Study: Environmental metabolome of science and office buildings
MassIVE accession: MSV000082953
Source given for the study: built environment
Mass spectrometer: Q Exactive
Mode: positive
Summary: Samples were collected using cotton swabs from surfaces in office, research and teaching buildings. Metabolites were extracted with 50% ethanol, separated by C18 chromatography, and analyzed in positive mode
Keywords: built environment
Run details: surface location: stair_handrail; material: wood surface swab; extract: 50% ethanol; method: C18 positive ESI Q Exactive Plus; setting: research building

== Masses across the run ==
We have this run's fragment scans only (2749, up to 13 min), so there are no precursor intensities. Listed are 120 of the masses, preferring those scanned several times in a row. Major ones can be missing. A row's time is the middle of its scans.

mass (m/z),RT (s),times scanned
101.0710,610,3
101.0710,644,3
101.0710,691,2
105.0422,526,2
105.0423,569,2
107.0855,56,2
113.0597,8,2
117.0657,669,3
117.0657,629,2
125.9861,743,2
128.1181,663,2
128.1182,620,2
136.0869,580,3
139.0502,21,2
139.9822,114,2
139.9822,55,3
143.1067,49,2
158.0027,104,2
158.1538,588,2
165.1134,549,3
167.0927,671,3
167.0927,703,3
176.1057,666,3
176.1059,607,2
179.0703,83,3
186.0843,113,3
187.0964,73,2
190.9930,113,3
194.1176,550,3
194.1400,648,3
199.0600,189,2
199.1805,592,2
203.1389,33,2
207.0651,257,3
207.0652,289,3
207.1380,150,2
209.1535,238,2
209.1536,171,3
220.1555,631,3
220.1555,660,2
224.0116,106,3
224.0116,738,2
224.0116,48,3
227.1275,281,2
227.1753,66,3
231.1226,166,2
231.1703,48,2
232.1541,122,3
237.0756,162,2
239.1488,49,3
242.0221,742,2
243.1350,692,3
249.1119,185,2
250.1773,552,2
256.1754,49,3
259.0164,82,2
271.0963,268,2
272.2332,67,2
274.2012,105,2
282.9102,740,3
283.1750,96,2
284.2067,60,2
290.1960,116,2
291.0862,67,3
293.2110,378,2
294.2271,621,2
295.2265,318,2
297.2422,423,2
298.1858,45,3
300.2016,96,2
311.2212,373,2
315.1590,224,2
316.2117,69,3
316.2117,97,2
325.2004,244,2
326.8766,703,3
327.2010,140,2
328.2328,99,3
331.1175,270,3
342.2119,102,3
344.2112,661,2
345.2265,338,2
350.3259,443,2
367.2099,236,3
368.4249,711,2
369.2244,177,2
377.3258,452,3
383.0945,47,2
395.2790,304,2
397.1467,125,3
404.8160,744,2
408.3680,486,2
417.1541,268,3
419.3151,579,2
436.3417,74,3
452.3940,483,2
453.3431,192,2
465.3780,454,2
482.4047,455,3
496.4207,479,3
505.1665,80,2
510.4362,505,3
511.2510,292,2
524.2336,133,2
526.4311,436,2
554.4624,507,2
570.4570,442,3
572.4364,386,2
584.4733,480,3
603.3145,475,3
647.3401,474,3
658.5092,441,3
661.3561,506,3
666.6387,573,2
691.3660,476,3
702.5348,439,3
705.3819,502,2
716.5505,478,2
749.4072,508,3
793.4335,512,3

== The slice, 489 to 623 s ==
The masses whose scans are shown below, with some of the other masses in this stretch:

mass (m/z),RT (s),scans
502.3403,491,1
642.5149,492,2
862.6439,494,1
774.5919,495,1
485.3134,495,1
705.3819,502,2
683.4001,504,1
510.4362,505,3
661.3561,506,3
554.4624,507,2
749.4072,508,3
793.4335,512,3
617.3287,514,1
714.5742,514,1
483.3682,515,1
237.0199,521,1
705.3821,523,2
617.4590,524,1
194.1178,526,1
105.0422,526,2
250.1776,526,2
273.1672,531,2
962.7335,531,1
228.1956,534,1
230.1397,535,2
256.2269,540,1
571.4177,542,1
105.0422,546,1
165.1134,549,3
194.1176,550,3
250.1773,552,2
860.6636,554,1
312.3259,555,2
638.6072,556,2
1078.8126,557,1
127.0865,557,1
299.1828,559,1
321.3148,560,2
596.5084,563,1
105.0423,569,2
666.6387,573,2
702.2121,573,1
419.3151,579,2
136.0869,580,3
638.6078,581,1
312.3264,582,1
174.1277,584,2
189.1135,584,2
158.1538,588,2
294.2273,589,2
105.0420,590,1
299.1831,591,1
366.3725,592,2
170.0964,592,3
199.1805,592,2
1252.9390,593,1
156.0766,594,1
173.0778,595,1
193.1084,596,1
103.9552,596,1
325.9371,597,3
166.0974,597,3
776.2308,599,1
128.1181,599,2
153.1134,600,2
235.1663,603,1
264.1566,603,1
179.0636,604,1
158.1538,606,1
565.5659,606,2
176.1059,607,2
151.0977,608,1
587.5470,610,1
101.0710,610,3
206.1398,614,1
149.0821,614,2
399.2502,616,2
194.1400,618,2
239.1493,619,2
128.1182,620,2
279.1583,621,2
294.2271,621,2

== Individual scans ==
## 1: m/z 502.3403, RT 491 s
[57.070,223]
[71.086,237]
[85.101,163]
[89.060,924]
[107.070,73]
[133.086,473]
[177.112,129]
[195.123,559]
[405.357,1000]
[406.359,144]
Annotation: Tentatively CCCCCCCCCCCCCCCOCCOCCOCCOCCOS(=O)(=O)O or a related isomer (C23H48O8S, [M+NH4]+). Confidence 0.64. Likely class: Organic sulfuric acids and derivatives.
Peak formulas, by exact mass:
- 405.357 C23H49O5+ (loss of H3NO3S)
- 195.123 C8H19O5+
- 177.112 C8H17O4+
- 133.086 C6H13O3+
- 107.070 C4H11O3+
- 89.060 C4H9O2+
- 85.101 C6H13+
- 71.086 C5H11+
- 57.070 C4H9+

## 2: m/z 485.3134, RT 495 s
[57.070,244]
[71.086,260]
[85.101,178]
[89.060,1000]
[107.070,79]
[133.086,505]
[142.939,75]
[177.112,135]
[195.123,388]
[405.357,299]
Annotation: Comes out with scan 1, and the two masses fit one molecule, C23H48O8S, as [M+NH4]+ there and [M+H]+ here. So this ion is probably C23H49O8S+.
Chance of each structure for C23H48O8S [M+H]+:
- CCCCCCCCCCCCCCCOCCOCCOCCOCCOS(=O)(=O)O, p=0.40
- not listed, p=0.60
Peak formulas, by exact mass:
- 405.357 C23H49O5+ (loss of SO3)
- 195.123 C8H19O5+
- 177.112 C8H17O4+
- 133.086 C6H13O3+
- 107.070 C4H11O3+
- 89.060 C4H9O2+
- 85.101 C6H13+
- 71.086 C5H11+
- 57.070 C4H9+

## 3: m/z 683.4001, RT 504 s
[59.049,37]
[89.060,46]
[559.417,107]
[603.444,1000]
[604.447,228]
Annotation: Likely formula C31H64O12S ([M+Na]+, ion C31H64NaO12S+). Confidence 0.79.
Chance of each structure for C31H64O12S [M+Na]+:
- CCCCCCCCCCCCCCCOCCOCCOCCOCCOCCOCCOCCOCCOS(=O)(=O)O (in silico), p=0.21
- not listed, p=0.79
Peak formulas, by exact mass:
- 603.444 C31H64NaO9+ (loss of SO3)
- 559.417 C29H60NaO8+
- 89.060 C4H9O2+

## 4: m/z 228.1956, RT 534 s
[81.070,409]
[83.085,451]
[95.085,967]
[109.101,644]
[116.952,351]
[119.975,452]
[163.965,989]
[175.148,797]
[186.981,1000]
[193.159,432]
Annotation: The ion is C13H26NO2+. Confidence 0.99.
Peak formulas, by exact mass:
- 193.159 C13H21O+ (loss of H2O + NH3)
- 175.148 C13H19+ (loss of 2 H2O + NH3)
- 109.101 C8H13+
- 95.085 C7H11+
- 83.085 C6H11+
- 81.070 C6H9+

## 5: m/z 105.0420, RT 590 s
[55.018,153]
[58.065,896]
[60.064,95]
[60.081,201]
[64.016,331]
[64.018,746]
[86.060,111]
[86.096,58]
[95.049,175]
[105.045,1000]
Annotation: Unassigned.

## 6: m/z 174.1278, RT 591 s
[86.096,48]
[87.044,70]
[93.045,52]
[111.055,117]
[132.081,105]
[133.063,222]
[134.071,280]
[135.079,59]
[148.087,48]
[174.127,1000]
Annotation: Ion formula probably C12H16N+.

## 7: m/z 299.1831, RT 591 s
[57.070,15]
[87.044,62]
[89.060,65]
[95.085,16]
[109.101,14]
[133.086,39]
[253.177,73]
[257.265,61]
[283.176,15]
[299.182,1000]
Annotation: Ion formula probably C14H28NaO5+. This ion alone may not settle the call. Confidence 0.76.
Peak formulas, by exact mass:
- 299.182 C14H28NaO5+ precursor
- 253.177 C13H26NaO3+ (loss of CH2O2)
- 133.086 C6H13O3+
- 109.101 C8H13+
- 95.085 C7H11+
- 89.060 C4H9O2+
- 87.044 C4H7O2+
- 57.070 C4H9+

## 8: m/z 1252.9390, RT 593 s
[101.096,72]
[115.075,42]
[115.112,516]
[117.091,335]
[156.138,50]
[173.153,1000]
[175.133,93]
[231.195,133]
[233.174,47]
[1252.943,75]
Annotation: Fragments with one fitting formula: 173.153 C10H21O2+, 156.138 C9H18NO+, 117.091 C6H13O2+, 115.112 C7H15O+, 101.096 C6H13O+.

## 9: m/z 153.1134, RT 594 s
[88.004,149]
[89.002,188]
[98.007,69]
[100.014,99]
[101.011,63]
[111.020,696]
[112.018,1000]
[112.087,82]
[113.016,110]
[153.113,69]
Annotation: The ion is C7H13N4+. A better scan would help confirm this. Some main peaks are unassigned, so the spectrum may be mixed.

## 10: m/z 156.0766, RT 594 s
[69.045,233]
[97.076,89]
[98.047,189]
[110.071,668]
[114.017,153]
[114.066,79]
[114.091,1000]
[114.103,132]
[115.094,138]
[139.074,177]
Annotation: The ion is C6H10N3O2+.

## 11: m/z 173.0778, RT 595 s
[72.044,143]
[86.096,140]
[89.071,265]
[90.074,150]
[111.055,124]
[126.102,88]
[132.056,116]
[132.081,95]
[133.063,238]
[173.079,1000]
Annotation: Fragments with one fitting formula: 111.055 C5H7N2O+.

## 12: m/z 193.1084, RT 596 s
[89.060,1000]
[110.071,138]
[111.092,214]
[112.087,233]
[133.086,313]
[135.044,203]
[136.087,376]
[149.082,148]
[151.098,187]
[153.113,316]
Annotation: Ion formula probably C9H13N4O+. This ion alone may not settle the call. Confidence 0.87.
Peak formulas, by exact mass:
- 151.098 C7H11N4+ (loss of C2H2O)
- 149.082 C7H9N4+ (loss of C2H4O)
- 136.087 C7H10N3+ (loss of C2H3NO)
- 112.087 C5H10N3+ (loss of C4H3NO)
- 111.092 C6H11N2+ (loss of C3H2N2O)
- 110.071 C5H8N3+ (loss of C4H5NO)

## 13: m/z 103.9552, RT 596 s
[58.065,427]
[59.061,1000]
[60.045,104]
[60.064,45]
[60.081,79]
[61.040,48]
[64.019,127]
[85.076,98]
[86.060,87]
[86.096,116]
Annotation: Not annotated.

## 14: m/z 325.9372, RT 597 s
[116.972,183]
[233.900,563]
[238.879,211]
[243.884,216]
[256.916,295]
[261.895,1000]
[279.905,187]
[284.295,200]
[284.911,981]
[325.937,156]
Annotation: Likely inorganic or metal-containing ion. Confidence 0.80.

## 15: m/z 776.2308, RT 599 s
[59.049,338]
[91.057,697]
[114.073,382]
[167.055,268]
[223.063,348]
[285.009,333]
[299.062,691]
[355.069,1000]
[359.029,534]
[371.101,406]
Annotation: Fragments with one fitting formula: 59.049 C3H7O+.

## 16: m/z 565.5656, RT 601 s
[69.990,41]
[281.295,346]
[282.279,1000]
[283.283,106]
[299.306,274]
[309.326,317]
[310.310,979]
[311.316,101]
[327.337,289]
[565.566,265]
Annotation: [M+H]+ of C36H72N2O2; probably N-[2-(hexadecanoylamino)ethyl]octadecanamide, CCCCCCCCCCCCCCCCCC(=O)NCCNC(=O)CCCCCCCCCCCCCCC or a near isomer. Confidence 0.73. Likely class: Fatty Acyls.
Peak formulas, by exact mass:
- 565.566 C36H73N2O2+ precursor
- 327.337 C20H43N2O+
- 310.310 C20H40NO+
- 309.326 C20H41N2+
- 299.306 C18H39N2O+
- 282.279 C18H36NO+
- 281.295 C18H37N2+

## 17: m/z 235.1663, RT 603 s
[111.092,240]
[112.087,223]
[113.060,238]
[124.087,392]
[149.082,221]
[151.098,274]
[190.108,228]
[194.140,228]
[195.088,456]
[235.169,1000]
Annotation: Neutral losses: C2H7N to 190.108. Fragments with one fitting formula: 151.098 C7H11N4+, 149.082 C7H9N4+, 124.087 C6H10N3+, 113.060 C6H9O2+, 112.087 C5H10N3+.

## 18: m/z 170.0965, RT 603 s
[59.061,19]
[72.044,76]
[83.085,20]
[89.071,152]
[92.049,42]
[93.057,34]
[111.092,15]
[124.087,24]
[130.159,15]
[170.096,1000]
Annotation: Ion formula probably C12H12N+. Possibly formed in the source.

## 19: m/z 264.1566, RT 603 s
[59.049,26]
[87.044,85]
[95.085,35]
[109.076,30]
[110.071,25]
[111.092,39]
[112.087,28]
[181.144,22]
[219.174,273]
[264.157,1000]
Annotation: Likely siloxane background ion. A better scan would help confirm this. Confidence 0.93.

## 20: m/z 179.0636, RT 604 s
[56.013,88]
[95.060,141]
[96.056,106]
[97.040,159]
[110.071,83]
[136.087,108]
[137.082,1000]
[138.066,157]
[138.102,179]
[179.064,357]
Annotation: Fragments with one fitting formula: 95.060 C5H7N2+.

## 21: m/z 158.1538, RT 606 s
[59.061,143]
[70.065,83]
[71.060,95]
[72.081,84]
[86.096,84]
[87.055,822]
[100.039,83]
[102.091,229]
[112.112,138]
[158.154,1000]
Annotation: Likely formula C9H19NO ([M+H]+, ion C9H20NO+).

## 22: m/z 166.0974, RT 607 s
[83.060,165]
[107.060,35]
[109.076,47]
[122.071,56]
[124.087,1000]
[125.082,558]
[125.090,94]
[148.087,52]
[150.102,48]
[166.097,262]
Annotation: Likely formula C8H11N3O ([M+H]+, ion C8H12N3O+). Confidence 0.89.
Chance of each structure for C8H11N3O [M+H]+:
- N-(2,5-dimethylpyrimidin-4-yl)acetamide, CC(=O)Nc1nc(C)ncc1C (in silico), p=0.09
- CC(=O)Nc1cnc(C)nc1C (in silico), p=0.04
- CC(=O)Nc1nc(C)cnc1C (in silico), p=0.04
- not listed, p=0.83
Peak formulas, by exact mass:
- 166.097 C8H12N3O+ precursor
- 148.087 C8H10N3+ (loss of H2O)
- 124.087 C6H10N3+ (loss of C2H2O)
- 122.071 C6H8N3+ (loss of C2H4O)
- 109.076 C6H9N2+ (loss of C2H3NO)
- 83.060 C4H7N2+ (loss of C4H5NO)

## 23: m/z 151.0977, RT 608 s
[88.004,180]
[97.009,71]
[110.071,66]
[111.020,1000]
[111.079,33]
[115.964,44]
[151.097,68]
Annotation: Ion formula probably C7H11N4+. Some main peaks are unassigned, so the spectrum may be mixed.

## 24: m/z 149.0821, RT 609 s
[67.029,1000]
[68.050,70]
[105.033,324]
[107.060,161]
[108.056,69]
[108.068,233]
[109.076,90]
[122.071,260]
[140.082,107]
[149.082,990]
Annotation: Likely formula C7H8N4 ([M+H]+, ion C7H9N4+). Confidence 0.80.
Chance of each structure for C7H8N4 [M+H]+:
- (4,6-Dimethylpyrimidin-2-yl)cyanamide, Cc1cc(C)nc(NC#N)n1, p=0.09
- (2,6-dimethylpyrimidin-4-yl)cyanamide, Cc1cc(NC#N)nc(C)n1, p=0.09
- 5,7-dimethyl-[1,2,4]triazolo[1,5-a]pyrimidine, Cc1cc(C)n2ncnc2n1, p=0.06
- not listed, p=0.76
Peak formulas, by exact mass:
- 149.082 C7H9N4+ precursor
- 122.071 C6H8N3+ (loss of HCN)
- 109.076 C6H9N2+ (loss of CN2)
- 108.068 C6H8N2+•
- 108.056 C5H6N3+ (loss of C2H3N)
- 107.060 C6H7N2+ (loss of CH2N2)
- 68.050 C4H6N+ (loss of C3H3N3)
- 67.029 C3H3N2+ (loss of C4H6N2)

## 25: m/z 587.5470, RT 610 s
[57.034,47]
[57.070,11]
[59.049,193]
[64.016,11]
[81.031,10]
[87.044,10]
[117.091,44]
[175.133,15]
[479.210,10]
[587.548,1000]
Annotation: Elutes with scan 16, and the two masses fit one molecule, C36H72N2O2, as [M+H]+ there and [M+Na]+ here. Tentatively N-[2-(hexadecanoylamino)ethyl]octadecanamide, CCCCCCCCCCCCCCCCCC(=O)NCCNC(=O)CCCCCCCCCCCCCCC or a related isomer (C36H72N2O2, [M+Na]+). This ion alone may not settle the call. Confidence 0.66.
Peak formulas, by exact mass:
- 587.548 C36H72N2NaO2+ precursor
- 117.091 C6H13O2+
- 87.044 C4H7O2+
- 81.031 C3H6NaO+
- 64.016 C2H3NNa+
- 59.049 C3H7O+
- 57.070 C4H9+
- 57.034 C3H5O+

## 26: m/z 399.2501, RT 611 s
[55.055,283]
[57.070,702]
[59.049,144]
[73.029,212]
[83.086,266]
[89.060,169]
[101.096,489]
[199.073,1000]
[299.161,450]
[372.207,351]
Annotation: [M+H]+ of C18H39O7P, probably Tri(butoxyethyl)phosphate, CCCCOCCOP(=O)(OCCOCCCC)OCCOCCCC. Confidence 0.77. Likely class: Organic phosphoric acids and derivatives.
Chance of each structure for C18H39O7P [M+H]+:
- Tri(butoxyethyl)phosphate, CCCCOCCOP(=O)(OCCOCCCC)OCCOCCCC, p=0.77
- not listed, p=0.23
Peak formulas, by exact mass:
- 299.161 C12H28O6P+ (*OP(=O)(OCCOCCCC)OCCOCCCC)
- 199.073 C6H16O5P+
- 101.096 C6H13O+ (*CCOCCCC)
- 89.060 C4H9O2+
- 83.086 C6H11+
- 73.029 C3H5O2+
- 59.049 C3H7O+
- 57.070 C4H9+ (*CCCC)
- 55.055 C4H7+

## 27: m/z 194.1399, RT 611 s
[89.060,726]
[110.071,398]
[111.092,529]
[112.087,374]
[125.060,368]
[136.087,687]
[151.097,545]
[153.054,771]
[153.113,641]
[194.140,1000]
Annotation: Ion formula probably C9H16N5+. Confidence 0.81.
Peak formulas, by exact mass:
- 194.140 C9H16N5+ precursor
- 153.113 C7H13N4+ (loss of C2H3N)
- 151.097 C7H11N4+ (loss of C2H5N)
- 136.087 C7H10N3+ (loss of C2H6N2)
- 112.087 C5H10N3+ (loss of C4H6N2)
- 111.092 C6H11N2+ (loss of C3H5N3)
- 110.071 C5H8N3+ (loss of C4H8N2)

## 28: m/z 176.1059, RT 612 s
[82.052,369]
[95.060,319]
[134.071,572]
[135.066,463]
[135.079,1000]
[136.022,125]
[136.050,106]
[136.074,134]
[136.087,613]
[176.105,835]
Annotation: Fragments with one fitting formula: 136.087 C7H10N3+, 135.066 C6H7N4+, 134.071 C7H8N3+.

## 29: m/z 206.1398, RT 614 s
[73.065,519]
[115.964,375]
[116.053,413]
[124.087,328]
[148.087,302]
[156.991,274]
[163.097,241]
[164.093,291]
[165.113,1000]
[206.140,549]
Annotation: The ion is C10H16N5+. A better scan would help confirm this. Confidence 0.95.
Peak formulas, by exact mass:
- 206.140 C10H16N5+ precursor
- 165.113 C8H13N4+ (loss of C2H3N)
- 164.093 C7H10N5+ (loss of C3H6)
- 163.097 C8H11N4+ (loss of C2H5N)
- 148.087 C8H10N3+ (loss of C2H6N2)
- 124.087 C6H10N3+ (loss of C4H6N2)

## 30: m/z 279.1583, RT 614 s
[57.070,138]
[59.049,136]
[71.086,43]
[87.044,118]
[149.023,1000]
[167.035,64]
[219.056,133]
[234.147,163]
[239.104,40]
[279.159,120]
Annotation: Likely formula C16H22O4 ([M+H]+, ion C16H23O4+). Confidence 0.85. Likely class: Benzene and substituted derivatives.
Chance of each structure for C16H22O4 [M+H]+:
- Dibutyl phthalate, CCCCOC(=O)c1ccccc1C(=O)OCCCC, p=0.20
- MEHP, CCCCC(CC)COC(=O)c1ccccc1C(=O)O, p=0.11
- Diisobutyl phthalate, CC(C)COC(=O)c1ccccc1C(=O)OCC(C)C, p=0.10
- Octyl hydrogen phthalate, CCCCCCCCOC(=O)c1ccccc1C(=O)O, p=0.04
- not listed, p=0.55
Peak formulas, by exact mass:
- 279.159 C16H23O4+ precursor
- 167.035 C8H7O4+
- 149.023 C8H5O3+
- 87.044 C4H7O2+
- 71.086 C5H11+
- 59.049 C3H7O+
- 57.070 C4H9+

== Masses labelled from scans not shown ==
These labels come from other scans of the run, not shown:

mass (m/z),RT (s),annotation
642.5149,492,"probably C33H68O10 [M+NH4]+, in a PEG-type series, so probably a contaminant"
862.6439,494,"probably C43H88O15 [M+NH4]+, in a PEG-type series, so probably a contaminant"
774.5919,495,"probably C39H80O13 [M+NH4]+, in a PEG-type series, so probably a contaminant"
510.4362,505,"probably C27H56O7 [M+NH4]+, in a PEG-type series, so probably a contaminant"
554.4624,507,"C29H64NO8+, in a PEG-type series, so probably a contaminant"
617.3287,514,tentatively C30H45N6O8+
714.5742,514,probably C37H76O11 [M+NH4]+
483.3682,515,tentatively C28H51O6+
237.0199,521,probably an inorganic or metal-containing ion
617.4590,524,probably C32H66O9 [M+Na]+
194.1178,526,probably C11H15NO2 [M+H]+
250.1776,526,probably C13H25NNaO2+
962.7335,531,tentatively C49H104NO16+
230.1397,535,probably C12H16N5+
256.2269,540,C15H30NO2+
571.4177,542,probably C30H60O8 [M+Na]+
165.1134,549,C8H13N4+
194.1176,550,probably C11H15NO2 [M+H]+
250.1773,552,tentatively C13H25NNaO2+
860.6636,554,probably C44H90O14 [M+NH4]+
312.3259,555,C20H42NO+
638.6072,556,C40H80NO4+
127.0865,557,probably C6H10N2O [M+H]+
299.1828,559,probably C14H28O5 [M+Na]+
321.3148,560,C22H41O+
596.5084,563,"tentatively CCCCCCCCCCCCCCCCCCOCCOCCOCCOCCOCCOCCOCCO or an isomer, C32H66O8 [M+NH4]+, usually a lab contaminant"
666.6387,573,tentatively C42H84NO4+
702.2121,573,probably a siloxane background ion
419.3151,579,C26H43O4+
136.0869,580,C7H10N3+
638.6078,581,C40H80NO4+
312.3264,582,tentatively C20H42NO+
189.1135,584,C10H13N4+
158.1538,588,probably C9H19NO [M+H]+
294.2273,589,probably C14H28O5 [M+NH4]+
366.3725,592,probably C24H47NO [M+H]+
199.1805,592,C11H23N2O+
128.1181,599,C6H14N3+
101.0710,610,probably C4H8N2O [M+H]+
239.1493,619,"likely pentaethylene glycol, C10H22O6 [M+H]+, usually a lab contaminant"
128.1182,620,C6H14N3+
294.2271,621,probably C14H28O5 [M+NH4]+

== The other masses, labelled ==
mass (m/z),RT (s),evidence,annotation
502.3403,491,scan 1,"tentatively CCCCCCCCCCCCCCCOCCOCCOCCOCCOS(=O)(=O)O or an isomer, C23H48O8S [M+NH4]+, usually a lab contaminant"
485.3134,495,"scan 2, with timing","probably [M+H]+ of the molecule that gives 502.3403 (tentatively CCCCCCCCCCCCCCCOCCOCCOCCOCCOS(=O)(=O)O or an isomer), usually a lab contaminant"
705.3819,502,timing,probably [M+2Na-H]+ of the molecule that gives 683.4001 (C31H64O12S)
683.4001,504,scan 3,probably C31H64O12S [M+Na]+
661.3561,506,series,"likely an ethoxylated polymer, in a series 44.026 Da apart in neutral mass"
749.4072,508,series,"likely an ethoxylated polymer, in a series 44.026 Da apart in neutral mass"
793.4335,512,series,"likely an ethoxylated polymer, in a series 44.026 Da apart in neutral mass"
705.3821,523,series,"likely an ethoxylated polymer, in a series 44.026 Da apart in neutral mass"
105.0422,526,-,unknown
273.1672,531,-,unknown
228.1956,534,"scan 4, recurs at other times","C13H26NO2+ (perhaps background, or a peak's tail)"
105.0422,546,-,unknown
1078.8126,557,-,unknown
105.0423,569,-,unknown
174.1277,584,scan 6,tentatively C12H16N+
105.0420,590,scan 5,unknown
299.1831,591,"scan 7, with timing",probably [M+Na]+ of the molecule that gives 294.2273 (C14H28O5)
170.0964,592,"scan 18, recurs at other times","tentatively C12H12N+ (perhaps background, or a peak's tail)"
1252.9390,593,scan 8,unknown
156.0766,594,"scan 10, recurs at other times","probably C6H10N3O2+ (perhaps background, or a peak's tail)"
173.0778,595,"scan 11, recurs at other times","unknown (perhaps background, or a peak's tail)"
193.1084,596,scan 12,tentatively C9H13N4O+
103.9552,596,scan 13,unknown
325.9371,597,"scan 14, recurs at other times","probably an inorganic or metal-containing ion (perhaps background, or a peak's tail)"
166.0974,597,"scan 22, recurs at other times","probably C8H11N3O [M+H]+ (perhaps background, or a peak's tail)"
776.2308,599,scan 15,unknown
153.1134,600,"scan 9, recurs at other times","probably C7H13N4+ (the spectrum may be mixed) (perhaps background, or a peak's tail)"
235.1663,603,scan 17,unknown
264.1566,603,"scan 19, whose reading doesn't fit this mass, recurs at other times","unknown (perhaps background, or a peak's tail)"
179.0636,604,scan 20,unknown
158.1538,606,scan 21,probably C9H19NO [M+H]+
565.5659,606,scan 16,"likely N-[2-(hexadecanoylamino)ethyl]octadecanamide or an isomer, C36H72N2O2 [M+H]+, usually a lab contaminant"
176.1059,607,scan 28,unknown
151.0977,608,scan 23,tentatively C7H11N4+ (the spectrum may be mixed)
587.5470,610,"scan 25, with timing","probably [M+Na]+ of the molecule that gives 565.5659 (likely N-[2-(hexadecanoylamino)ethyl]octadecanamide or an isomer), usually a lab contaminant"
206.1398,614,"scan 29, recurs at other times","probably C10H16N5+ (perhaps background, or a peak's tail)"
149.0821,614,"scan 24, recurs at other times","probably C7H8N4 [M+H]+ (perhaps background, or a peak's tail)"
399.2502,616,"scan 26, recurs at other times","likely Tri(butoxyethyl)phosphate, C18H39O7P [M+H]+, usually a lab contaminant (perhaps background, or a peak's tail)"
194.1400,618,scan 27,tentatively C9H16N5+
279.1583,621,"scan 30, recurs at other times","probably C16H22O4 [M+H]+ (perhaps background, or a peak's tail)"

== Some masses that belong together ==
- At 491 s, 2 masses probably come from one molecule, tentatively CCCCCCCCCCCCCCCOCCOCCOCCOCCOS(=O)(=O)O or an isomer (C23H48O8S), usually a lab contaminant: 502.3403 [M+NH4]+ and 485.3134 [M+H]+.
- At 504 s, 2 masses probably come from one molecule, C31H64O12S: 683.4001 [M+Na]+ and 705.3819 [M+2Na-H]+.
- At 589 s, 2 masses probably come from one molecule, C14H28O5: 294.2273 [M+NH4]+ and 299.1831 [M+Na]+.
- At 606 s, 2 masses probably come from one molecule, likely N-[2-(hexadecanoylamino)ethyl]octadecanamide or an isomer (C36H72N2O2), usually a lab contaminant: 565.5659 [M+H]+ and 587.5470 [M+Na]+.